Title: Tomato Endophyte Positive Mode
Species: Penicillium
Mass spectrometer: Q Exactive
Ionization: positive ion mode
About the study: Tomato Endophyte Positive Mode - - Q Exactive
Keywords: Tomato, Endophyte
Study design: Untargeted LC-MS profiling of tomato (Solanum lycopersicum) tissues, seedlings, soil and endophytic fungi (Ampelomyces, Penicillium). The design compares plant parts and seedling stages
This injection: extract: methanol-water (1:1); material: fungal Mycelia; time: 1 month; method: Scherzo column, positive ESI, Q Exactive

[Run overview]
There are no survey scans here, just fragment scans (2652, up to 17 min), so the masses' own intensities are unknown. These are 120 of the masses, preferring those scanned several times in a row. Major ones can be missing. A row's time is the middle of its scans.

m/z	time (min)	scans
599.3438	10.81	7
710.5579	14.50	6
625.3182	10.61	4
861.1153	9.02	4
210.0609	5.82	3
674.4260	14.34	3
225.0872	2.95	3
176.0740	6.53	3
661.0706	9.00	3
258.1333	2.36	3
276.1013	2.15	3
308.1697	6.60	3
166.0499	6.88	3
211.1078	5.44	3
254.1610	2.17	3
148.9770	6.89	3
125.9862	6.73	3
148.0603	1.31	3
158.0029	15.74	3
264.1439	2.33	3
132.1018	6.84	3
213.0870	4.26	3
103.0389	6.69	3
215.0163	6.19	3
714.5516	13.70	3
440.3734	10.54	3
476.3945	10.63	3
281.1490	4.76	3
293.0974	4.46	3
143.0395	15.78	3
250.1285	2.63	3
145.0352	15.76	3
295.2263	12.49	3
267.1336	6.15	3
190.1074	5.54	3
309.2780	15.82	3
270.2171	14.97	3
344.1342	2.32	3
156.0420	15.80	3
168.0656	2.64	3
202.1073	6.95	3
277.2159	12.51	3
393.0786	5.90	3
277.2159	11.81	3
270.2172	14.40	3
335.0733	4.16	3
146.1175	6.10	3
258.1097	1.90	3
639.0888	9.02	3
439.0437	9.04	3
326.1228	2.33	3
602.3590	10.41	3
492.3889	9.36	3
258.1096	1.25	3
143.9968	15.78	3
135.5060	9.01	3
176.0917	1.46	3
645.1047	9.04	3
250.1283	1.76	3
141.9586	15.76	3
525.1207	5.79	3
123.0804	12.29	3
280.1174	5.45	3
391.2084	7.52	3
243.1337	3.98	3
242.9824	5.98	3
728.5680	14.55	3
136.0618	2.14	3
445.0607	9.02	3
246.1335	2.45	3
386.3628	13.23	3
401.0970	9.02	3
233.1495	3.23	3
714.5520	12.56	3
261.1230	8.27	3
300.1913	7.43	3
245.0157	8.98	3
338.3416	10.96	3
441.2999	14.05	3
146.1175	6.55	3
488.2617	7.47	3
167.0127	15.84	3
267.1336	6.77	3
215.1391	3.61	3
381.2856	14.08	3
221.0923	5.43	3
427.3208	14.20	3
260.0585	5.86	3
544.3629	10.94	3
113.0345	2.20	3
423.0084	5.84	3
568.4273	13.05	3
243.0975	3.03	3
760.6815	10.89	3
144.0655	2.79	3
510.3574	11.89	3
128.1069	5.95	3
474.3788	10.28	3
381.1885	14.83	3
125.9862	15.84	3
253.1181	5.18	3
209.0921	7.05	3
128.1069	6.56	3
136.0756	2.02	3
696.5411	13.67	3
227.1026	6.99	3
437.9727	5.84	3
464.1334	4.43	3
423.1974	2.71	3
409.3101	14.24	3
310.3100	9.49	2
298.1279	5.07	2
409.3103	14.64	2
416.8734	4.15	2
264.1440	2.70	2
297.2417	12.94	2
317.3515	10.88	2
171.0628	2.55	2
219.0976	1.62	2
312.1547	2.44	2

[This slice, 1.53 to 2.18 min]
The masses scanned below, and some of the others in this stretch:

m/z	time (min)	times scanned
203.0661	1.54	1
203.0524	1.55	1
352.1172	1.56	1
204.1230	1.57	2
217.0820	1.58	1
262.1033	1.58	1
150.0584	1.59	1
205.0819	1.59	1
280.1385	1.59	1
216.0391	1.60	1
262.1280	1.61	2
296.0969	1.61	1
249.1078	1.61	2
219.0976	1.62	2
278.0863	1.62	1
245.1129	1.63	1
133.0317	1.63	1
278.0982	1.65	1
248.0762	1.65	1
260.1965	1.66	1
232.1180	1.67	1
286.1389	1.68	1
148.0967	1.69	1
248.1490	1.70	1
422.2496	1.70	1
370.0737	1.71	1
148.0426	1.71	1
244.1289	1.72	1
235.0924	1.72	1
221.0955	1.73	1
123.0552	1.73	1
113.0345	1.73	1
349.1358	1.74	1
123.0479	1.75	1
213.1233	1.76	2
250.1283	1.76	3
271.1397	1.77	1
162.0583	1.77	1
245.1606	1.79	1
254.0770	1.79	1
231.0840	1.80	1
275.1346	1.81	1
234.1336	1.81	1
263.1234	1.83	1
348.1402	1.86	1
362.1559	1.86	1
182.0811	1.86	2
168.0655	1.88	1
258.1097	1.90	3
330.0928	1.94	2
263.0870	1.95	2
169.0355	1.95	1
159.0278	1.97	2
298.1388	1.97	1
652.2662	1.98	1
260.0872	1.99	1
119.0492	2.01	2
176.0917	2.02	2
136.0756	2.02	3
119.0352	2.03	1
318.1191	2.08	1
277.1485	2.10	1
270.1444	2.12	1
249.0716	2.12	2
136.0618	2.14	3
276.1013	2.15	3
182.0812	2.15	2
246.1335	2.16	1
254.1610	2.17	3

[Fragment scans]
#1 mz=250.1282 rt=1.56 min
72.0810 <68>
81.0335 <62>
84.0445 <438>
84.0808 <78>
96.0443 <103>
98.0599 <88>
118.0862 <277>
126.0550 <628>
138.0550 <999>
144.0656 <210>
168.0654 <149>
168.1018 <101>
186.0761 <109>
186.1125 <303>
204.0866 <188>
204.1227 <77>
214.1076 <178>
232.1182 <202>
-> Ion C10H20NO6+, likely [M+H]+ of C10H19NO6; structure open. Class: Organooxygen compounds.
Peak formulas, by exact mass: 72.0810 = C4H10N+ (C6H10O6 lost); 81.0335 = C5H5O+; 84.0445 = C4H6NO+ (C6H14O5 lost); 84.0808 = C5H10N+ (C5H10O6 lost); 96.0443 = C5H6NO+; 98.0599 = C5H8NO+ (C5H12O5 lost); 118.0862 = C5H12NO2+ (C5H8O4 lost); 126.0550 = C6H8NO2+; 138.0550 = C7H8NO2+; 144.0656 = C6H10NO3+ (C4H10O3 lost); 168.0654 = C8H10NO3+; 168.1018 = C9H14NO2+; 186.0761 = C8H12NO4+; 186.1125 = C9H16NO3+ (CH2O2 + H2O lost); 204.0866 = C8H14NO5+ (C2H6O lost); 204.1227 = C9H18NO4+ (CH2O2 lost); 214.1076 = C10H16NO4+ (2 H2O lost); 232.1182 = C10H18NO5+ (H2O lost)

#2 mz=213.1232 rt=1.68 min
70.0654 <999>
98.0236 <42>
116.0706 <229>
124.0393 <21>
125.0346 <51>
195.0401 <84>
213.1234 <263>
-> Ion C10H17N2O3+, likely [M+H]+ of C10H16N2O3; structure open. Class: Carboxylic acids and derivatives.
Chance of each structure for C10H16N2O3 [M+H]+: Pro-Pro, O=C(O)C1CCCN1C(=O)C1CCCN1 48%; 1-[2-(prop-2-enylamino)acetyl]pyrrolidine-2-carboxylic acid, C=CCNCC(=O)N1CCCC1C(=O)O (in silico) 4%; other 48%
Peak formulas, by exact mass: 70.0654 = C4H8N+ (C6H9NO3 lost); 98.0236 = C4H4NO2+ (C6H13NO lost); 116.0706 = C5H10NO2+ (C5H7NO lost); 125.0346 = C5H5N2O2+ (C5H12O lost); 213.1234 = C10H17N2O3+ (precursor)

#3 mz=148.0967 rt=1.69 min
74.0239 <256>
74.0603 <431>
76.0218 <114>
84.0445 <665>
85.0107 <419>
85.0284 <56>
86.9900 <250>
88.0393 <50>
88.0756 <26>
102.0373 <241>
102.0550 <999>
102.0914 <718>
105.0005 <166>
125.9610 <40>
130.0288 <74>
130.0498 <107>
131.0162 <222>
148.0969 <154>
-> Composition C6H14NO3+; not identified further. Class: Carboxylic acids and derivatives.
Peak formulas, by exact mass: 74.0239 = C2H4NO2+ (C4H10O lost); 74.0603 = C3H8NO+ (C3H6O2 lost); 84.0445 = C4H6NO+; 85.0284 = C4H5O2+; 88.0393 = C3H6NO2+ (C3H8O lost); 102.0550 = C4H8NO2+ (C2H6O lost); 102.0914 = C5H12NO+ (CH2O2 lost); 148.0969 = C6H14NO3+ (precursor)

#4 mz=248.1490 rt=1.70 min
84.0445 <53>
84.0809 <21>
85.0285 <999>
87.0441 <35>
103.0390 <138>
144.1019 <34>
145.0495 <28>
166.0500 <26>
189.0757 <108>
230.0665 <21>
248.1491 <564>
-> [M+H]+ of CAR 4:0;O, C11H21NO5 (rule-based lipid annotation).
Peak formulas, by exact mass: 84.0445 = C4H6NO+ (C7H16O4 lost); 85.0285 = C4H5O2+ (C7H17NO3 lost); 103.0390 = C4H7O3+ (C7H15NO2 lost); 189.0757 = C8H13O5+ (C3H9N lost); 248.1491 = C11H22NO5+ (precursor)

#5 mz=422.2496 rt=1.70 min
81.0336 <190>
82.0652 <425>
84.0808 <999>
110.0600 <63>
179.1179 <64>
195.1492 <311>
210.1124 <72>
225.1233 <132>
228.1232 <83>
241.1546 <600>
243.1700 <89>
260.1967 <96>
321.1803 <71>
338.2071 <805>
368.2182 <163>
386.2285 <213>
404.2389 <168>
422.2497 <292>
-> Ion C18H36N3O8+, likely [M+H]+ of C18H35N3O8; structure open. Class: Carboxylic acids and derivatives.
Peak formulas, by exact mass: 81.0336 = C5H5O+; 82.0652 = C5H8N+; 84.0808 = C5H10N+; 110.0600 = C6H8NO+; 179.1179 = C10H15N2O+; 195.1492 = C11H19N2O+; 210.1124 = C11H16NO3+; 225.1233 = C11H17N2O3+; 228.1232 = C11H18NO4+ (C7H18N2O4 lost); 241.1546 = C12H21N2O3+ (C6H15NO5 lost); 243.1700 = C12H23N2O3+ (C6H13NO5 lost); 260.1967 = C12H26N3O3+ (C6H10O5 lost); 321.1803 = C17H25N2O4+; 338.2071 = C17H28N3O4+; 368.2182 = C18H30N3O5+ (3 H2O lost); 386.2285 = C18H32N3O6+ (2 H2O lost); 404.2389 = C18H34N3O7+ (H2O lost); 422.2497 = C18H36N3O8+ (precursor)

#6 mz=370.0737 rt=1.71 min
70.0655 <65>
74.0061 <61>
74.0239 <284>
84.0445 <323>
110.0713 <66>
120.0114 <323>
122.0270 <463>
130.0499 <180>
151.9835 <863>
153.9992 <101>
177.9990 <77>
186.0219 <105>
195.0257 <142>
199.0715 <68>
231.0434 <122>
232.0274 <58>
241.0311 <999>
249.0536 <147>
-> Tentatively NC(CCC(=O)NC(CSSCC(N)C(=O)O)C(=O)O)C(=O)O (C11H19N3O7S2, [M+H]+). Class: Carboxylic acids and derivatives.
Chance of each structure for C11H19N3O7S2 [M+H]+: NC(CCC(=O)NC(CSSCC(N)C(=O)O)C(=O)O)C(=O)O 61%; other 39%
Peak formulas, by exact mass: 70.0655 = C4H8N+; 74.0061 = C2H4NS+; 74.0239 = C2H4NO2+; 84.0445 = C4H6NO+; 110.0713 = C5H8N3+; 120.0114 = C3H6NO2S+; 122.0270 = C3H8NO2S+; 130.0499 = C5H8NO3+; 186.0219 = C7H8NO3S+ (C4H12N2O4S lost); 199.0715 = C8H11N2O4+ (C3H9NO3S2 lost); 231.0434 = C8H11N2O4S+ (C3H9NO3S lost); 232.0274 = C8H10NO5S+ (C3H10N2O2S lost); 241.0311 = C6H13N2O4S2+ (C5H7NO3 lost); 249.0536 = C8H13N2O5S+ (C3H7NO2S lost)

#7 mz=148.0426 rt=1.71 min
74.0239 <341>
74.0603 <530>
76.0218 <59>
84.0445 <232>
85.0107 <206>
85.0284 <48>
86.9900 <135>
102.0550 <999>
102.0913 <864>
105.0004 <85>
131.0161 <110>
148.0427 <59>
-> Composition C5H10NO2S+; not identified further. Class: Carboxylic acids and derivatives.
Chance of each structure: Methionine sulfoxide, C[S+]([O-])CCC(N)C(=O)O as [M+H-H2O]+ 13%; S-Vinylcysteine, C=CSCC(N)C(=O)O as [M+H]+ 3%; other 84%
Peak formulas, by exact mass: 74.0239 = C2H4NO2+ (C3H6S lost); 74.0603 = C3H8NO+ (C2H2OS lost); 76.0218 = C2H6NS+ (C3H4O2 lost); 84.0445 = C4H6NO+ (CH4OS lost); 85.0107 = C4H5S+ (CH5NO2 lost); 85.0284 = C4H5O2+ (CH5NS lost); 86.9900 = C3H3OS+ (C2H7NO lost); 102.0550 = C4H8NO2+ (CH2S lost); 105.0004 = C3H5O2S+ (C2H5N lost); 131.0161 = C5H7O2S+ (NH3 lost); 148.0427 = C5H10NO2S+ (precursor)

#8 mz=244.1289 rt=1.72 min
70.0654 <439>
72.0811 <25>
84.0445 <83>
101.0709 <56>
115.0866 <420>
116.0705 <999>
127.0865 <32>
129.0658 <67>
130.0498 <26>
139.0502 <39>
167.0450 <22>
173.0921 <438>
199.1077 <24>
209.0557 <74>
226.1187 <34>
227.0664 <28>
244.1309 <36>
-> Ion C10H18N3O4+, likely [M+H]+ of C10H17N3O4; structure open.
Chance of each structure for C10H17N3O4 [M+H]+: alanylglycyl-proline, CC(N)C(=O)NCC(=O)N1CCCC1C(=O)O 30%; CC(N)C(=O)NCC(=O)OC(=O)C1CCCN1 3%; CC(N)C(=O)N(CC(=O)O)C(=O)C1CCCN1 3%; other 64%
Peak formulas, by exact mass: 70.0654 = C4H8N+ (C6H10N2O4 lost); 84.0445 = C4H6NO+ (C6H12N2O3 lost); 101.0709 = C4H9N2O+ (C6H9NO3 lost); 115.0866 = C5H11N2O+ (C5H7NO3 lost); 116.0705 = C5H10NO2+ (C5H8N2O2 lost); 129.0658 = C5H9N2O2+ (C5H9NO2 lost); 173.0921 = C7H13N2O3+ (C3H5NO lost); 244.1309 = C10H18N3O4+ (precursor)

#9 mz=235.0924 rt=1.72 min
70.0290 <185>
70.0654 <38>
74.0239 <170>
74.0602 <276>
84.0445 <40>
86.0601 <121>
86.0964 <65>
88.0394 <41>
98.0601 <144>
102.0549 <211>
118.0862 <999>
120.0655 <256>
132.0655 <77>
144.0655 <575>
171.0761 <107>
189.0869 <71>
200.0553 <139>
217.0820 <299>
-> Ion C8H15N2O6+, likely [M+H]+ of C8H14N2O6; structure open.
Chance of each structure for C8H14N2O6 [M+H]+: beta-aspartyl-threonine, CC(O)C(NC(=O)CC(N)C(=O)O)C(=O)O 28%; aspartylthreonine, CC(O)C(NC(=O)C(N)CC(=O)O)C(=O)O 5%; other 67%
Peak formulas, by exact mass: 70.0290 = C3H4NO+ (C5H11NO5 lost); 74.0239 = C2H4NO2+ (C6H11NO4 lost); 74.0602 = C3H8NO+ (C5H7NO5 lost); 84.0445 = C4H6NO+ (C4H9NO5 lost); 86.0601 = C4H8NO+ (C4H7NO5 lost); 86.0964 = C5H12N+ (C3H3NO6 lost); 88.0394 = C3H6NO2+ (C5H9NO4 lost); 98.0601 = C5H8NO+ (C3H7NO5 lost); 102.0549 = C4H8NO2+ (C4H7NO4 lost); 118.0862 = C5H12NO2+ (C3H3NO4 lost); 120.0655 = C4H10NO3+ (C4H5NO3 lost); 132.0655 = C5H10NO3+ (C3H5NO3 lost); 144.0655 = C6H10NO3+ (C2H5NO3 lost); 171.0761 = C7H11N2O3+ (CH2O2 + H2O lost); 189.0869 = C7H13N2O4+ (CH2O2 lost); 200.0553 = C8H10NO5+ (H2O + NH3 lost); 217.0820 = C8H13N2O5+ (H2O lost)

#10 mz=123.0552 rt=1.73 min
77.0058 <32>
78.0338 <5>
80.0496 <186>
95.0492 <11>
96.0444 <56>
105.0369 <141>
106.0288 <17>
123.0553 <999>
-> Nicotinamide, NC(=O)c1cccnc1; C6H6N2O, [M+H]+. No standard was run.
Chance of each structure for C6H6N2O [M+H]+: Nicotinamide, NC(=O)c1cccnc1 96%; other 4%
Peak formulas, by exact mass: 80.0496 = C5H6N+ (HNCO lost); 96.0444 = C5H6NO+ (HCN lost); 106.0288 = C6H4NO+ (NH3 lost); 123.0553 = C6H7N2O+ (precursor)

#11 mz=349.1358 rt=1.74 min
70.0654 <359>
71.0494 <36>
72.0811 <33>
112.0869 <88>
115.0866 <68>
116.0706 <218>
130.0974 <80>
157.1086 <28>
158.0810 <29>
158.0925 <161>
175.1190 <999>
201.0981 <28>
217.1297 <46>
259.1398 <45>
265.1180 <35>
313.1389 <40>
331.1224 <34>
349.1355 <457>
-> Ion C12H21N4O8+, likely [M+H]+ of C12H20N4O8; structure open. Class: Carboxylic acids and derivatives.
Chance of each structure for C12H20N4O8 [M+H]+: N=C(N)NCCCC(NC(=O)C(O)(CC(=O)O)CC(=O)O)C(=O)O 17%; NC(N)=NCCCC(N)C(=O)OC(=O)CC(O)(CC(=O)O)C(=O)O 4%; N2-(2-Carboxymethyl-2-hydroxysuccinoyl)arginine, COC(=O)C(O)(CC(=O)O)C(=O)NC(CCCNC(=N)N)C(=O)O 3%; other 76%
Peak formulas, by exact mass: 70.0654 = C4H8N+; 112.0869 = C5H10N3+; 115.0866 = C5H11N2O+; 116.0706 = C5H10NO2+; 130.0974 = C5H12N3O+; 158.0925 = C6H12N3O2+ (C6H9NO6 lost); 175.1190 = C6H15N4O2+ (C6H6O6 lost); 217.1297 = C8H17N4O3+ (C4H4O5 lost); 259.1398 = C10H19N4O4+ (C2H2O4 lost); 349.1355 = C12H21N4O8+ (precursor)

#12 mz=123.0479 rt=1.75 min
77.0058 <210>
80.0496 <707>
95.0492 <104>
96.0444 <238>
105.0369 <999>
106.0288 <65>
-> Mass differences fit H2O to 105.0369, C2H6O to 77.0058.

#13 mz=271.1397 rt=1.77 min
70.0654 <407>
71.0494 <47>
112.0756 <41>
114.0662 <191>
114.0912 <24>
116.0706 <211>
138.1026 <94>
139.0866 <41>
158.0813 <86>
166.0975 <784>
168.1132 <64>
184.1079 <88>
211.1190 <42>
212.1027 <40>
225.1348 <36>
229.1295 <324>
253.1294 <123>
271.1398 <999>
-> Ion C11H19N4O4+, likely [M+H]+ of C11H18N4O4; structure open. Class: Carboxylic acids and derivatives.
Chance of each structure for C11H18N4O4 [M+H]+: CC(=O)NC(CCCN=C1NC(=O)C(C)N1)C(=O)O (in silico) 20%; other 80%
Peak formulas, by exact mass: 70.0654 = C4H8N+; 71.0494 = C4H7O+; 112.0756 = C6H10NO+ (C5H9N3O3 lost); 114.0662 = C4H8N3O+ (C7H11NO3 lost); 116.0706 = C5H10NO2+ (C6H9N3O2 lost); 138.1026 = C7H12N3+ (C4H7NO4 lost); 139.0866 = C7H11N2O+ (C4H8N2O3 lost); 158.0813 = C7H12NO3+ (C4H7N3O lost); 166.0975 = C8H12N3O+ (C3H7NO3 lost); 168.1132 = C8H14N3O+ (C3H5NO3 lost); 184.1079 = C8H14N3O2+ (C3H5NO2 lost); 211.1190 = C9H15N4O2+ (C2H4O2 lost); 212.1027 = C9H14N3O3+ (C2H5NO lost); 225.1348 = C10H17N4O2+ (CH2O2 lost); 229.1295 = C9H17N4O3+ (C2H2O lost); 253.1294 = C11H17N4O3+ (H2O lost); 271.1398 = C11H19N4O4+ (precursor)

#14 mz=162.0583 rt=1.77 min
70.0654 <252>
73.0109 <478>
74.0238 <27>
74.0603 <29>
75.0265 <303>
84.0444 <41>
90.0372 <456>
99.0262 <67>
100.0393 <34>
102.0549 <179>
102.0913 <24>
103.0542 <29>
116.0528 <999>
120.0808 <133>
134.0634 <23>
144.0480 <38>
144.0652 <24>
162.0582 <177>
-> Composition C6H12NO2S+; not identified further.
Chance of each structure for C6H11NO2S [M+H]+: 2-methyl-1,3-thiazinane-4-carboxylic acid, CC1NC(C(=O)O)CCS1 7%; 2-(ethenylamino)-4-sulfanylbutanoic acid, C=CNC(CCS)C(=O)O 6%; O=C1SCCC1NCCO (in silico) 5%; other 82%
Peak formulas, by exact mass: 70.0654 = C4H8N+ (C2H4O2S lost); 73.0109 = C3H5S+ (C3H7NO2 lost); 75.0265 = C3H7S+ (C3H5NO2 lost); 84.0444 = C4H6NO+ (C2H6OS lost); 90.0372 = C3H8NS+ (C3H4O2 lost); 99.0262 = C5H7S+ (CH5NO2 lost); 102.0549 = C4H8NO2+ (C2H4S lost); 116.0528 = C5H10NS+ (CH2O2 lost); 162.0582 = C6H12NO2S+ (precursor)

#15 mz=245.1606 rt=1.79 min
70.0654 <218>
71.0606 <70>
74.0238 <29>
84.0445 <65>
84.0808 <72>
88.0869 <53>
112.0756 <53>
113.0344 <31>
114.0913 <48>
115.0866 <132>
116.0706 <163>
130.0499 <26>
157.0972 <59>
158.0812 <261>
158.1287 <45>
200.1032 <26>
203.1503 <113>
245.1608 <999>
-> Ion C10H21N4O3+, likely [M+H]+ of C10H20N4O3; structure open. Class: Carboxylic acids and derivatives.
Chance of each structure for C10H20N4O3 [M+H]+: CC(=O)NC(CCCNC(=N)N(C)C)C(=O)O (in silico) 10%; CN=C(NC)NCCCC(NC(C)=O)C(=O)O (in silico) 4%; other 86%
Peak formulas, by exact mass: 70.0654 = C4H8N+ (C6H13N3O3 lost); 71.0606 = C3H7N2+ (C7H14N2O3 lost); 74.0238 = C2H4NO2+ (C8H17N3O lost); 84.0445 = C4H6NO+ (C6H15N3O2 lost); 84.0808 = C5H10N+ (C5H11N3O3 lost); 88.0869 = C3H10N3+ (C7H11NO3 lost); 112.0756 = C6H10NO+ (C4H11N3O2 lost); 113.0344 = C4H5N2O2+ (C6H16N2O lost); 114.0913 = C6H12NO+ (C4H9N3O2 lost); 115.0866 = C5H11N2O+ (C5H10N2O2 lost); 116.0706 = C5H10NO2+ (C5H11N3O lost); 130.0499 = C5H8NO3+ (C5H13N3 lost); 157.0972 = C7H13N2O2+ (C3H8N2O lost); 158.0812 = C7H12NO3+ (C3H9N3 lost); 158.1287 = C7H16N3O+ (C3H5NO2 lost); 200.1032 = C8H14N3O3+ (C2H7N lost); 203.1503 = C8H19N4O2+ (C2H2O lost); 245.1608 = C10H21N4O3+ (precursor)

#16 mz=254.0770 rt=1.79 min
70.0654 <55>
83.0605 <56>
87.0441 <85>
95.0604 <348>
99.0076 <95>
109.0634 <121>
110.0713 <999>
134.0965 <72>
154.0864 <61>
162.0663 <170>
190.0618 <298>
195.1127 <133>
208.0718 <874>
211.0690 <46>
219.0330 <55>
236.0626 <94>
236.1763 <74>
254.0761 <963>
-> Ion C10H12N3O5+, likely [M+H]+ of C10H11N3O5; structure open. Class: Carboxylic acids and derivatives.
Chance of each structure for C10H11N3O5 [M+H]+: O=C(O)C=CC(=O)NC(Cc1cnc[nH]1)C(=O)O (in silico) 20%; NC(Cc1cnc[nH]1)C(=O)OC(=O)C=CC(=O)O 4%; other 76%
Peak formulas, by exact mass: 70.0654 = C4H8N+ (C6H4N2O5 lost); 83.0605 = C4H7N2+ (C6H5NO5 lost); 87.0441 = C4H7O2+ (C6H5N3O3 lost); 95.0604 = C5H7N2+ (C5H5NO5 lost); 99.0076 = C4H3O3+ (C6H9N3O2 lost); 109.0634 = C5H7N3+•; 110.0713 = C5H8N3+ (C5H4O5 lost); 134.0965 = C9H12N+ (CN2O5 lost); 154.0864 = C8H12NO2+ (C2N2O3 lost); 162.0663 = C8H8N3O+ (C2H4O4 lost); 190.0618 = C9H8N3O2+ (CH2O2 + H2O lost); 208.0718 = C9H10N3O3+ (CH2O2 lost); 254.0761 = C10H12N3O5+ (precursor)

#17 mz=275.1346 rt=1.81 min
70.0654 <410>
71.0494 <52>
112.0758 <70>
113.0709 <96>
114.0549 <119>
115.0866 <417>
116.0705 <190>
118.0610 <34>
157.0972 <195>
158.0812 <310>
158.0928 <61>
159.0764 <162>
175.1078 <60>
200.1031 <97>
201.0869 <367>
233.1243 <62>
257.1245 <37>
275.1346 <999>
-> Ion C10H19N4O5+, likely [M+H]+ of C10H18N4O5; structure open. Class: Carboxylic acids and derivatives.
Peak formulas, by exact mass: 70.0654 = C4H8N+; 71.0494 = C4H7O+; 112.0758 = C6H10NO+ (C4H9N3O4 lost); 113.0709 = C5H9N2O+ (C5H10N2O4 lost); 114.0549 = C5H8NO2+ (C5H11N3O3 lost); 115.0866 = C5H11N2O+ (C5H8N2O4 lost); 116.0705 = C5H10NO2+ (C5H9N3O3 lost); 118.0610 = C3H8N3O2+ (C7H11NO3 lost); 157.0972 = C7H13N2O2+ (C3H6N2O3 lost); 158.0812 = C7H12NO3+ (C3H7N3O2 lost); 158.0928 = C6H12N3O2+ (C4H7NO3 lost); 159.0764 = C6H11N2O3+ (C4H8N2O2 lost); 175.1078 = C7H15N2O3+ (C3H4N2O2 lost); 200.1031 = C8H14N3O3+ (C2H5NO2 lost); 201.0869 = C8H13N2O4+ (C2H6N2O lost); 233.1243 = C8H17N4O4+ (C2H2O lost); 257.1245 = C10H17N4O4+ (H2O lost); 275.1346 = C10H19N4O5+ (precursor)

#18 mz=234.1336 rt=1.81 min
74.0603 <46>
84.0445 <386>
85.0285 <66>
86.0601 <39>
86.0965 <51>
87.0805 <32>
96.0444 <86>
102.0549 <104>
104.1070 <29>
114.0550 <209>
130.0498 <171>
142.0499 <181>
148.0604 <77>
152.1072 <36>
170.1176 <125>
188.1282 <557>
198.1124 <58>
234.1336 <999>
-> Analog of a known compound (CC(CO)NC(CCC(=O)O)C(=O)O); mass difference +28.0313, +C2H4. 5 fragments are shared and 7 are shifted. Likely C10H19NO5, observed as [M+H]+. The scaffold is a hypothesis.
Peak formulas, by exact mass: 84.0445 = C4H6NO+ (C6H14O4 lost); 86.0965 = C5H12N+ (C5H8O5 lost); 102.0549 = C4H8NO2+ (C6H12O3 lost); 114.0550 = C5H8NO2+ (C5H12O3 lost); 130.0498 = C5H8NO3+ (C5H12O2 lost); 148.0604 = C5H10NO4+ (C5H10O lost); 152.1072 = C9H14NO+; 170.1176 = C9H16NO2+ (CH2O2 + H2O lost); 188.1282 = C9H18NO3+ (CH2O2 lost); 198.1124 = C10H16NO3+ (2 H2O lost); 234.1336 = C10H20NO5+ (precursor)

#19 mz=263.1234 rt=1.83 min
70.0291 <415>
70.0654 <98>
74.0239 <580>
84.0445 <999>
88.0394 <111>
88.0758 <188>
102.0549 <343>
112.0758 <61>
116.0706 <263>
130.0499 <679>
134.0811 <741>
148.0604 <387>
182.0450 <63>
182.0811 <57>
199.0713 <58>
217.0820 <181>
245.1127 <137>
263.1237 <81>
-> Ion C10H19N2O6+, likely [M+H]+ of C10H18N2O6; structure open. Class: Carboxylic acids and derivatives.
Chance of each structure for C10H18N2O6 [M+H]+: CC(O)CC(NC(=O)CCC(N)C(=O)O)C(=O)O (in silico) 18%; other 82%
Peak formulas, by exact mass: 70.0291 = C3H4NO+ (C7H15NO5 lost); 70.0654 = C4H8N+ (C6H11NO6 lost); 74.0239 = C2H4NO2+ (C8H15NO4 lost); 84.0445 = C4H6NO+ (C6H13NO5 lost); 88.0394 = C3H6NO2+ (C7H13NO4 lost); 88.0758 = C4H10NO+ (C6H9NO5 lost); 102.0549 = C4H8NO2+ (C6H11NO4 lost); 112.0758 = C6H10NO+ (C4H9NO5 lost); 116.0706 = C5H10NO2+ (C5H9NO4 lost); 130.0499 = C5H8NO3+ (C5H11NO3 lost); 134.0811 = C5H12NO3+ (C5H7NO3 lost); 148.0604 = C5H10NO4+ (C5H9NO2 lost); 182.0450 = C8H8NO4+; 182.0811 = C9H12NO3+; 199.0713 = C8H11N2O4+; 217.0820 = C8H13N2O5+ (C2H6O lost); 245.1127 = C10H17N2O5+ (H2O lost); 263.1237 = C10H19N2O6+ (precursor)

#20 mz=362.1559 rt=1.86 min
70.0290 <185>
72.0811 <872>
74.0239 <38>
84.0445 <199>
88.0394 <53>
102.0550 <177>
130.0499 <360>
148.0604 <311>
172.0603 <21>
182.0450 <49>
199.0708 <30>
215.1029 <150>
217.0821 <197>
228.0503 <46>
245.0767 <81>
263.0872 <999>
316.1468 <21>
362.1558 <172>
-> Tentatively Val-Asp-Glu, CC(C)C(N)C(=O)NC(CC(=O)O)C(=O)NC(CCC(=O)O)C(=O)O or a related isomer (C14H23N3O8, [M+H]+).
Chance of each structure for C14H23N3O8 [M+H]+: Val-Asp-Glu, CC(C)C(N)C(=O)NC(CC(=O)O)C(=O)NC(CCC(=O)O)C(=O)O 26%; CC(C)C(N)C(=O)NC(CC(=O)NC(CCC(=O)O)C(=O)O)C(=O)O (in silico) 4%; other 70%
Peak formulas, by exact mass: 70.0290 = C3H4NO+; 72.0811 = C4H10N+; 84.0445 = C4H6NO+; 88.0394 = C3H6NO2+; 102.0550 = C4H8NO2+; 130.0499 = C5H8NO3+; 148.0604 = C5H10NO4+; 182.0450 = C8H8NO4+ (C6H16N2O4 lost); 215.1029 = C9H15N2O4+ (C5H9NO4 lost); 217.0821 = C8H13N2O5+ (C6H11NO3 lost); 228.0503 = C9H10NO6+ (C5H14N2O2 lost); 245.0767 = C9H13N2O6+ (C5H11NO2 lost); 263.0872 = C9H15N2O7+ (C5H9NO lost); 362.1558 = C14H24N3O8+ (precursor)

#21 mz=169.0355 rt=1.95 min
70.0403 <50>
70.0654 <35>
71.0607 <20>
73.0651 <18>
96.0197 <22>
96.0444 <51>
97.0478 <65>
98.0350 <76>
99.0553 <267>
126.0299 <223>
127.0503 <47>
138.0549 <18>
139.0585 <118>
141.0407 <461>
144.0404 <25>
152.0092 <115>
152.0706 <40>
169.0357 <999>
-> Tentatively Uric acid, O=c1[nH]c(=O)c2[nH]c(O)nc2[nH]1 (C5H4N4O3, [M+H]+). Class: Imidazopyrimidines.
Chance of each structure for C5H4N4O3 [M+H]+: Uric acid, O=c1[nH]c(=O)c2[nH]c(O)nc2[nH]1 56%; 2,4-dihydro-1H-pyrazolo[4,3-d]pyrimidine-3,5,7-trione, O=c1[nH]c(=O)c2[nH][nH]c(=O)c2[nH]1 5%; other 39%
Peak formulas, by exact mass: 96.0197 = C3H2N3O+ (C2H3NO2 lost); 98.0350 = C3H4N3O+ (C2HNO2 lost); 126.0299 = C4H4N3O2+ (HNCO lost); 141.0407 = C4H5N4O2+ (CO lost); 169.0357 = C5H5N4O3+ (precursor)

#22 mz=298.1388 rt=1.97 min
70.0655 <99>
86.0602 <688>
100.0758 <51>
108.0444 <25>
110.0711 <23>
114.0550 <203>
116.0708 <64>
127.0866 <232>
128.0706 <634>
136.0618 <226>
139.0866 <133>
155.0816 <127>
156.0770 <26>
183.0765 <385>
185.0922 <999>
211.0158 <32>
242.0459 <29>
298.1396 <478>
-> Small ions: 155.0816 C7H11N2O2+, 139.0866 C7H11N2O+, 136.0618 C5H6N5+, 128.0706 C6H10NO2+, 127.0866 C6H11N2O+, 116.0708 C5H10NO2+, 114.0550 C5H8NO2+, 100.0758 C5H10NO+, 86.0602 C4H8NO+, 70.0655 C4H8N+.

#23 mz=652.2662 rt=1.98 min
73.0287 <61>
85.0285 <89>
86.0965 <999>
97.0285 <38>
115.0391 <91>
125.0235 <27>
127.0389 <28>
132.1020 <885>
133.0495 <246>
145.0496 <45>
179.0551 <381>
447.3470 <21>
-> Small ions: 132.1020 C6H14NO2+, 115.0391 C5H7O3+, 86.0965 C5H12N+, 85.0285 C4H5O2+, 73.0287 C3H5O2+.

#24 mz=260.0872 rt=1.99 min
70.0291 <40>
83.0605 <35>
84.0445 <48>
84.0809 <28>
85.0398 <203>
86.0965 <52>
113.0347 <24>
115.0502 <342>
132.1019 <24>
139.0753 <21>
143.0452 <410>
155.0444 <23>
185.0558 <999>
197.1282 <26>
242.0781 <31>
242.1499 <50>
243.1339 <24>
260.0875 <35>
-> Ion C9H14N3O6+, likely [M+H]+ of C9H13N3O6; structure open.
Peak formulas, by exact mass: 84.0445 = C4H6NO+ (C5H8N2O5 lost); 85.0398 = C3H5N2O+ (C6H9NO5 lost); 86.0965 = C5H12N+ (C4H2N2O6 lost); 115.0502 = C4H7N2O2+ (C5H7NO4 lost); 143.0452 = C5H7N2O3+ (C4H7NO3 lost); 185.0558 = C7H9N2O4+ (C2H5NO2 lost); 260.0875 = C9H14N3O6+ (precursor)

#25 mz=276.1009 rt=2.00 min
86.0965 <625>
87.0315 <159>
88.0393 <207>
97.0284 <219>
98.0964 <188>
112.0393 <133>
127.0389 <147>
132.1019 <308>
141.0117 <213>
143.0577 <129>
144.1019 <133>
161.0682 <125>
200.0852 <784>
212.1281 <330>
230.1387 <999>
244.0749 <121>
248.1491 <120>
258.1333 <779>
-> Mass differences fit CH4O to 244.0749. Small ions: 144.1019 C7H14NO2+, 132.1019 C6H14NO2+, 127.0389 C6H7O3+, 112.0393 C5H6NO2+, 98.0964 C6H12N+, 97.0284 C5H5O2+, 88.0393 C3H6NO2+, 86.0965 C5H12N+.

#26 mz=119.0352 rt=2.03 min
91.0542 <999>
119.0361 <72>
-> Composition C5H3N4+; not identified further. This ion alone may not settle the call.

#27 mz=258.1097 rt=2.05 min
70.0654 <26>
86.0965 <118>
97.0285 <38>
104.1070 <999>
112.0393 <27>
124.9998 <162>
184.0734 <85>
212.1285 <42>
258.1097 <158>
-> Small ions: 104.1070 C5H14NO+, 86.0965 C5H12N+. Tentative formulas, best first: C8H21NO6P+, score 0.48; C10H21KNO4+, score 0.18; C13H17NNaO3+, score 0.09. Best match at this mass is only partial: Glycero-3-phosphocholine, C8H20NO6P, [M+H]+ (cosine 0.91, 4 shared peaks).

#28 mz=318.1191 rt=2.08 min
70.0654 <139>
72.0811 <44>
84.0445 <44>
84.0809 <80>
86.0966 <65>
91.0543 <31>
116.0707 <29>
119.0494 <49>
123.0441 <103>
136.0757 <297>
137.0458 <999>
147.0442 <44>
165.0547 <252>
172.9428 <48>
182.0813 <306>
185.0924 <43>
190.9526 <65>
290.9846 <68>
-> Small ions: 137.0458 C5H5N4O+, 136.0757 C8H10NO+, 123.0441 C7H7O2+, 86.0966 C5H12N+, 84.0809 C5H10N+, 70.0654 C4H8N+. Tentative formulas, best first: C14H24NO3S2+, score 0.23; C14H16N5O4+, score 0.18.

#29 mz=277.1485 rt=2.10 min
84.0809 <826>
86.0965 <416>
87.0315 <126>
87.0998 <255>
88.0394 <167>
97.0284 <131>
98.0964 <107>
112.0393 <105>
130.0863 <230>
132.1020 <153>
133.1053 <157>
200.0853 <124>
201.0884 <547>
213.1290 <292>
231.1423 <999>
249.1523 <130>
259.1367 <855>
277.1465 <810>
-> Mass differences fit CH2O2 to 231.1423. Small ions: 98.0964 C6H12N+, 86.0965 C5H12N+, 84.0809 C5H10N+.

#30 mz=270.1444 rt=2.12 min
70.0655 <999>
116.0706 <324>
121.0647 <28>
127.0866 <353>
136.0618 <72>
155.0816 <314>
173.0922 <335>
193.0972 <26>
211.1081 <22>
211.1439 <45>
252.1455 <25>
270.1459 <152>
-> Likely Gly-Pro-Pro, NCC(=O)N1CCCC1C(=O)N1CCCC1C(=O)O or a close isomer (C12H19N3O4, [M+H]+). Class: Polypeptides.
Peak formulas, by exact mass: 70.0655 = C4H8N+; 116.0706 = C5H10NO2+ (C7H10N2O2 lost); 127.0866 = C6H11N2O+ (C6H9NO3 lost); 155.0816 = C7H11N2O2+ (C5H9NO2 lost); 173.0922 = C7H13N2O3+ (C5H7NO lost); 211.1439 = C11H19N2O2+ (CHNO2 lost); 270.1459 = C12H20N3O4+ (precursor)

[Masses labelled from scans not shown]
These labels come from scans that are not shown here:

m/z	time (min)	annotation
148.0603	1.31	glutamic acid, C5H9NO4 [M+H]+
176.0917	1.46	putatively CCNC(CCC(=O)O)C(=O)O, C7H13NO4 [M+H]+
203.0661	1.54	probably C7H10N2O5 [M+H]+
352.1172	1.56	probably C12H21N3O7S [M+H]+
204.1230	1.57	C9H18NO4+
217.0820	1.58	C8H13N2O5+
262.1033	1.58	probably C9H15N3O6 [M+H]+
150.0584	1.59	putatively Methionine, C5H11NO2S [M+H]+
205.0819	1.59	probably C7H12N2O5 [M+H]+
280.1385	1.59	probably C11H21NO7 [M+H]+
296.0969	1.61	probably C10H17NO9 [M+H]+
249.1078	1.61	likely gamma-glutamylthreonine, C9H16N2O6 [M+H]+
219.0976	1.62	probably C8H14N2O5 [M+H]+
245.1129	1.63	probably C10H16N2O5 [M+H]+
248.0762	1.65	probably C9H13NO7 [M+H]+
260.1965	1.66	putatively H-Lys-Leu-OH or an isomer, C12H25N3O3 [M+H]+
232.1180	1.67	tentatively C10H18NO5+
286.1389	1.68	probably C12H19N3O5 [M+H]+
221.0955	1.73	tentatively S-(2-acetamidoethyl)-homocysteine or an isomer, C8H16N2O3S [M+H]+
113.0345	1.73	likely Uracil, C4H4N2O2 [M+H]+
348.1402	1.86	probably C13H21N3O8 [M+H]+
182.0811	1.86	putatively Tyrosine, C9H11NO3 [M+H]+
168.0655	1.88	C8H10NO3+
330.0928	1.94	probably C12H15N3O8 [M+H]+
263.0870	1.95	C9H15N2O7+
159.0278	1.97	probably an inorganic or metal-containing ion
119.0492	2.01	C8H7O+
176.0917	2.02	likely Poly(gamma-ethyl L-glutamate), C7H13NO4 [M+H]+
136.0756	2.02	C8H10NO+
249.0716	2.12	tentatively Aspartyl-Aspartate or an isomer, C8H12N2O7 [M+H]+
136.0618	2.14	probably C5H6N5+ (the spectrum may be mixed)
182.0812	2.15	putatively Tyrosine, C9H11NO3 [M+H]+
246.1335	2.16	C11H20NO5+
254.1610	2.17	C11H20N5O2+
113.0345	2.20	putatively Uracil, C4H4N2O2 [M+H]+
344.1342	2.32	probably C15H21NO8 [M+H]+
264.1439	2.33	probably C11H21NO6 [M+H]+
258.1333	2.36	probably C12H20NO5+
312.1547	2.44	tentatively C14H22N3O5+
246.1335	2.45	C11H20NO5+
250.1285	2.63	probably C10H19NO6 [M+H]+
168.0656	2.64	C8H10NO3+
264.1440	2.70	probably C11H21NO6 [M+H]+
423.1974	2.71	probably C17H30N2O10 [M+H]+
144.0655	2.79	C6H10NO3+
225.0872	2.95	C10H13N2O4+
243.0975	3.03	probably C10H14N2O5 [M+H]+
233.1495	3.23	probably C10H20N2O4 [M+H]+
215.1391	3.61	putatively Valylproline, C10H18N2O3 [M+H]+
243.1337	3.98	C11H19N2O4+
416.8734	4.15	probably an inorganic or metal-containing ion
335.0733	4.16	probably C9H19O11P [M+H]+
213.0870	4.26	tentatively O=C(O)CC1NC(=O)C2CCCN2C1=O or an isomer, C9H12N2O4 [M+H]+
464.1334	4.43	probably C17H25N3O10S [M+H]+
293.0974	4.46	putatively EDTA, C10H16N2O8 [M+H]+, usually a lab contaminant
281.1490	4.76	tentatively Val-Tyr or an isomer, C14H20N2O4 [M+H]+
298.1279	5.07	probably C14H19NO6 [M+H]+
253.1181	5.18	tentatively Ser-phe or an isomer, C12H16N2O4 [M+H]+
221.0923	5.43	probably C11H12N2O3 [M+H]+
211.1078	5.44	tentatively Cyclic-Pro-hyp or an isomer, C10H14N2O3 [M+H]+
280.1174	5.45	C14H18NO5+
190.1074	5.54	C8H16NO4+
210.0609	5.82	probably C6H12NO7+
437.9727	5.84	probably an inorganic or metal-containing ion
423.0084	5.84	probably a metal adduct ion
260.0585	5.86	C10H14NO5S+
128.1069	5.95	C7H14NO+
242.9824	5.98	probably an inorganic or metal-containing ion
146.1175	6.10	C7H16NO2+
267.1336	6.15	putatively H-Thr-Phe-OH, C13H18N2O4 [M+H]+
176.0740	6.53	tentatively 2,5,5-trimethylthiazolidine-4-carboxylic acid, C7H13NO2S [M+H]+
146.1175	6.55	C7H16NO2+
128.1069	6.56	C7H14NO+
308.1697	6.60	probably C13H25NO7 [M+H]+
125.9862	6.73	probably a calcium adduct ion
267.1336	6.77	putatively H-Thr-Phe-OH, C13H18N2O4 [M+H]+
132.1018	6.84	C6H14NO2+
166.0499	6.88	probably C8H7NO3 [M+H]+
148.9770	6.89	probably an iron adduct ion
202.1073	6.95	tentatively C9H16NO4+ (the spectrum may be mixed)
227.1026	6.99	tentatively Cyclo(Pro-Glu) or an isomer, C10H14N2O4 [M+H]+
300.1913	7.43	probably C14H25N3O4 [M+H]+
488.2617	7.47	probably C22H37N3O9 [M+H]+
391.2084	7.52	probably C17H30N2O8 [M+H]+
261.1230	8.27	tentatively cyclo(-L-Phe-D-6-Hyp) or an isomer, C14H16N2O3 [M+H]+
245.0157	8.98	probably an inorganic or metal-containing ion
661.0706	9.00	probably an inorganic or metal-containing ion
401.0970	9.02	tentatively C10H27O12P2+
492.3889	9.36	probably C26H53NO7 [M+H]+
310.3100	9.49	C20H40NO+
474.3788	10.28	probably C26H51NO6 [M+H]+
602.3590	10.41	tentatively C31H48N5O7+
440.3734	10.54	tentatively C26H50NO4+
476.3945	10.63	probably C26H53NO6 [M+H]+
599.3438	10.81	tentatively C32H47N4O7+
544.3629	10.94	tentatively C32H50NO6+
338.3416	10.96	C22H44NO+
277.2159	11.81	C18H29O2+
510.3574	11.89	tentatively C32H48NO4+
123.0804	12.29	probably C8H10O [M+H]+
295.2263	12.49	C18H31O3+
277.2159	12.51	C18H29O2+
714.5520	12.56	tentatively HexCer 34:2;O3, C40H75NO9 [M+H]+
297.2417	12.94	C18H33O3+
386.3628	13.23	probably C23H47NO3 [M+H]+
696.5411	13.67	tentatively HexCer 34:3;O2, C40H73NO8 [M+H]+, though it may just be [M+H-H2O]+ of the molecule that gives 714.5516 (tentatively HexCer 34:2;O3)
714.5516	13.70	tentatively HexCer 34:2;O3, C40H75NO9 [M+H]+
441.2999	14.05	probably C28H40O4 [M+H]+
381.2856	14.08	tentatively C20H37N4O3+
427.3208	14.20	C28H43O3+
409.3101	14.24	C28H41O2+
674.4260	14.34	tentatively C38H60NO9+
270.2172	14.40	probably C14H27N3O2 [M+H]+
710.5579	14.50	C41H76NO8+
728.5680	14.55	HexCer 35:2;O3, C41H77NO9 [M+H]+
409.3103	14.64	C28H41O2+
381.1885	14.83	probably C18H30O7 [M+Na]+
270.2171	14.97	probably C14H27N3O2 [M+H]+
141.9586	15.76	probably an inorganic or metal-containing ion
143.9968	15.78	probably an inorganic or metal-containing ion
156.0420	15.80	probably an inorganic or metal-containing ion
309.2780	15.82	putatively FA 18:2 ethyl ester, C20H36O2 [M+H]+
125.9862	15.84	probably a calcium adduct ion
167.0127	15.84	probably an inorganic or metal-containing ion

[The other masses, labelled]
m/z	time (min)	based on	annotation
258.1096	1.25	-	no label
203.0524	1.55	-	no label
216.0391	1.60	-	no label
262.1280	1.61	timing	probably [M+H-H2O]+ of the molecule that gives 280.1385 (C11H21NO7)
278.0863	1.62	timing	probably [M+H-H2O]+ of the molecule that gives 296.0969 (C10H17NO9)
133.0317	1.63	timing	probably [M+H-NH3]+ of the molecule that gives 150.0584 (putatively Methionine)
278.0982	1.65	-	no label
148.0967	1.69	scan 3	C6H14NO3+
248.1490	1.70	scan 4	CAR 4:0;O, C11H21NO5 [M+H]+
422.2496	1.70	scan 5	probably C18H35N3O8 [M+H]+
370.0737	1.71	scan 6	tentatively NC(CCC(=O)NC(CSSCC(N)C(=O)O)C(=O)O)C(=O)O, C11H19N3O7S2 [M+H]+
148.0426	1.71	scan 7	C5H10NO2S+
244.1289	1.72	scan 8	probably C10H17N3O4 [M+H]+
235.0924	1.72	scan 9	probably C8H14N2O6 [M+H]+
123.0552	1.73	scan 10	Nicotinamide, C6H6N2O [M+H]+
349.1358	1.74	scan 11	probably C12H20N4O8 [M+H]+
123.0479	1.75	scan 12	no label
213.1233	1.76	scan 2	probably C10H16N2O3 [M+H]+
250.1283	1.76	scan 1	probably C10H19NO6 [M+H]+
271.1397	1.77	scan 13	probably C11H18N4O4 [M+H]+
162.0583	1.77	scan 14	C6H12NO2S+
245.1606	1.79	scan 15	probably C10H20N4O3 [M+H]+
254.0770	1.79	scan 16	probably C10H11N3O5 [M+H]+
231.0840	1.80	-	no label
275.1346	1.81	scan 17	probably C10H18N4O5 [M+H]+
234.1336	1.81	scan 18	probably C10H19NO5 [M+H]+
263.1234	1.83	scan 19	probably C10H18N2O6 [M+H]+
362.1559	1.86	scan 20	tentatively Val-Asp-Glu or an isomer, C14H23N3O8 [M+H]+
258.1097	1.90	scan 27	no label
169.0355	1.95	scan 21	tentatively Uric acid, C5H4N4O3 [M+H]+
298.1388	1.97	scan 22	no label
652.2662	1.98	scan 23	no label
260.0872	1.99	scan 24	probably C9H13N3O6 [M+H]+
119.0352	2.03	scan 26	probably C5H3N4+
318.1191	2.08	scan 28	no label
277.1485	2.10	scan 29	no label
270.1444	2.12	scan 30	likely Gly-Pro-Pro or an isomer, C12H19N3O4 [M+H]+
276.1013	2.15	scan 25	no label
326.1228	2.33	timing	probably [M+H-H2O]+ of the molecule that gives 344.1342 (C15H21NO8)
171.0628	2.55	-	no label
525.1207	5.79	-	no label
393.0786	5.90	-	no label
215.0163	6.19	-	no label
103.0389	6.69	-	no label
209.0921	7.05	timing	probably [M+H-H2O]+ of the molecule that gives 227.1026 (tentatively Cyclo(Pro-Glu) or an isomer)
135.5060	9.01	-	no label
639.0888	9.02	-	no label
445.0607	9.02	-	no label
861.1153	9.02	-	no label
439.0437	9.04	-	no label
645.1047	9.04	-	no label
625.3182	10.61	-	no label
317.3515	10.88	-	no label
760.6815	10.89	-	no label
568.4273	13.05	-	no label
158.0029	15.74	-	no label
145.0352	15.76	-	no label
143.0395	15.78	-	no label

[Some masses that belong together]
- At 1.59 min, 2 masses probably come from one molecule, putatively Methionine (C5H11NO2S): 150.0584 [M+H]+ and 133.0317 [M+H-NH3]+.
- At 1.59 min, 2 masses probably come from one molecule, C11H21NO7: 280.1385 [M+H]+ and 262.1280 [M+H-H2O]+.
- At 1.61 min, 2 masses probably come from one molecule, C10H17NO9: 296.0969 [M+H]+ and 278.0863 [M+H-H2O]+.
- At 2.32 min, 2 masses probably come from one molecule, C15H21NO8: 344.1342 [M+H]+ and 326.1228 [M+H-H2O]+.
- At 6.99 min, 2 masses probably come from one molecule, tentatively Cyclo(Pro-Glu) or an isomer (C10H14N2O4): 227.1026 [M+H]+ and 209.0921 [M+H-H2O]+.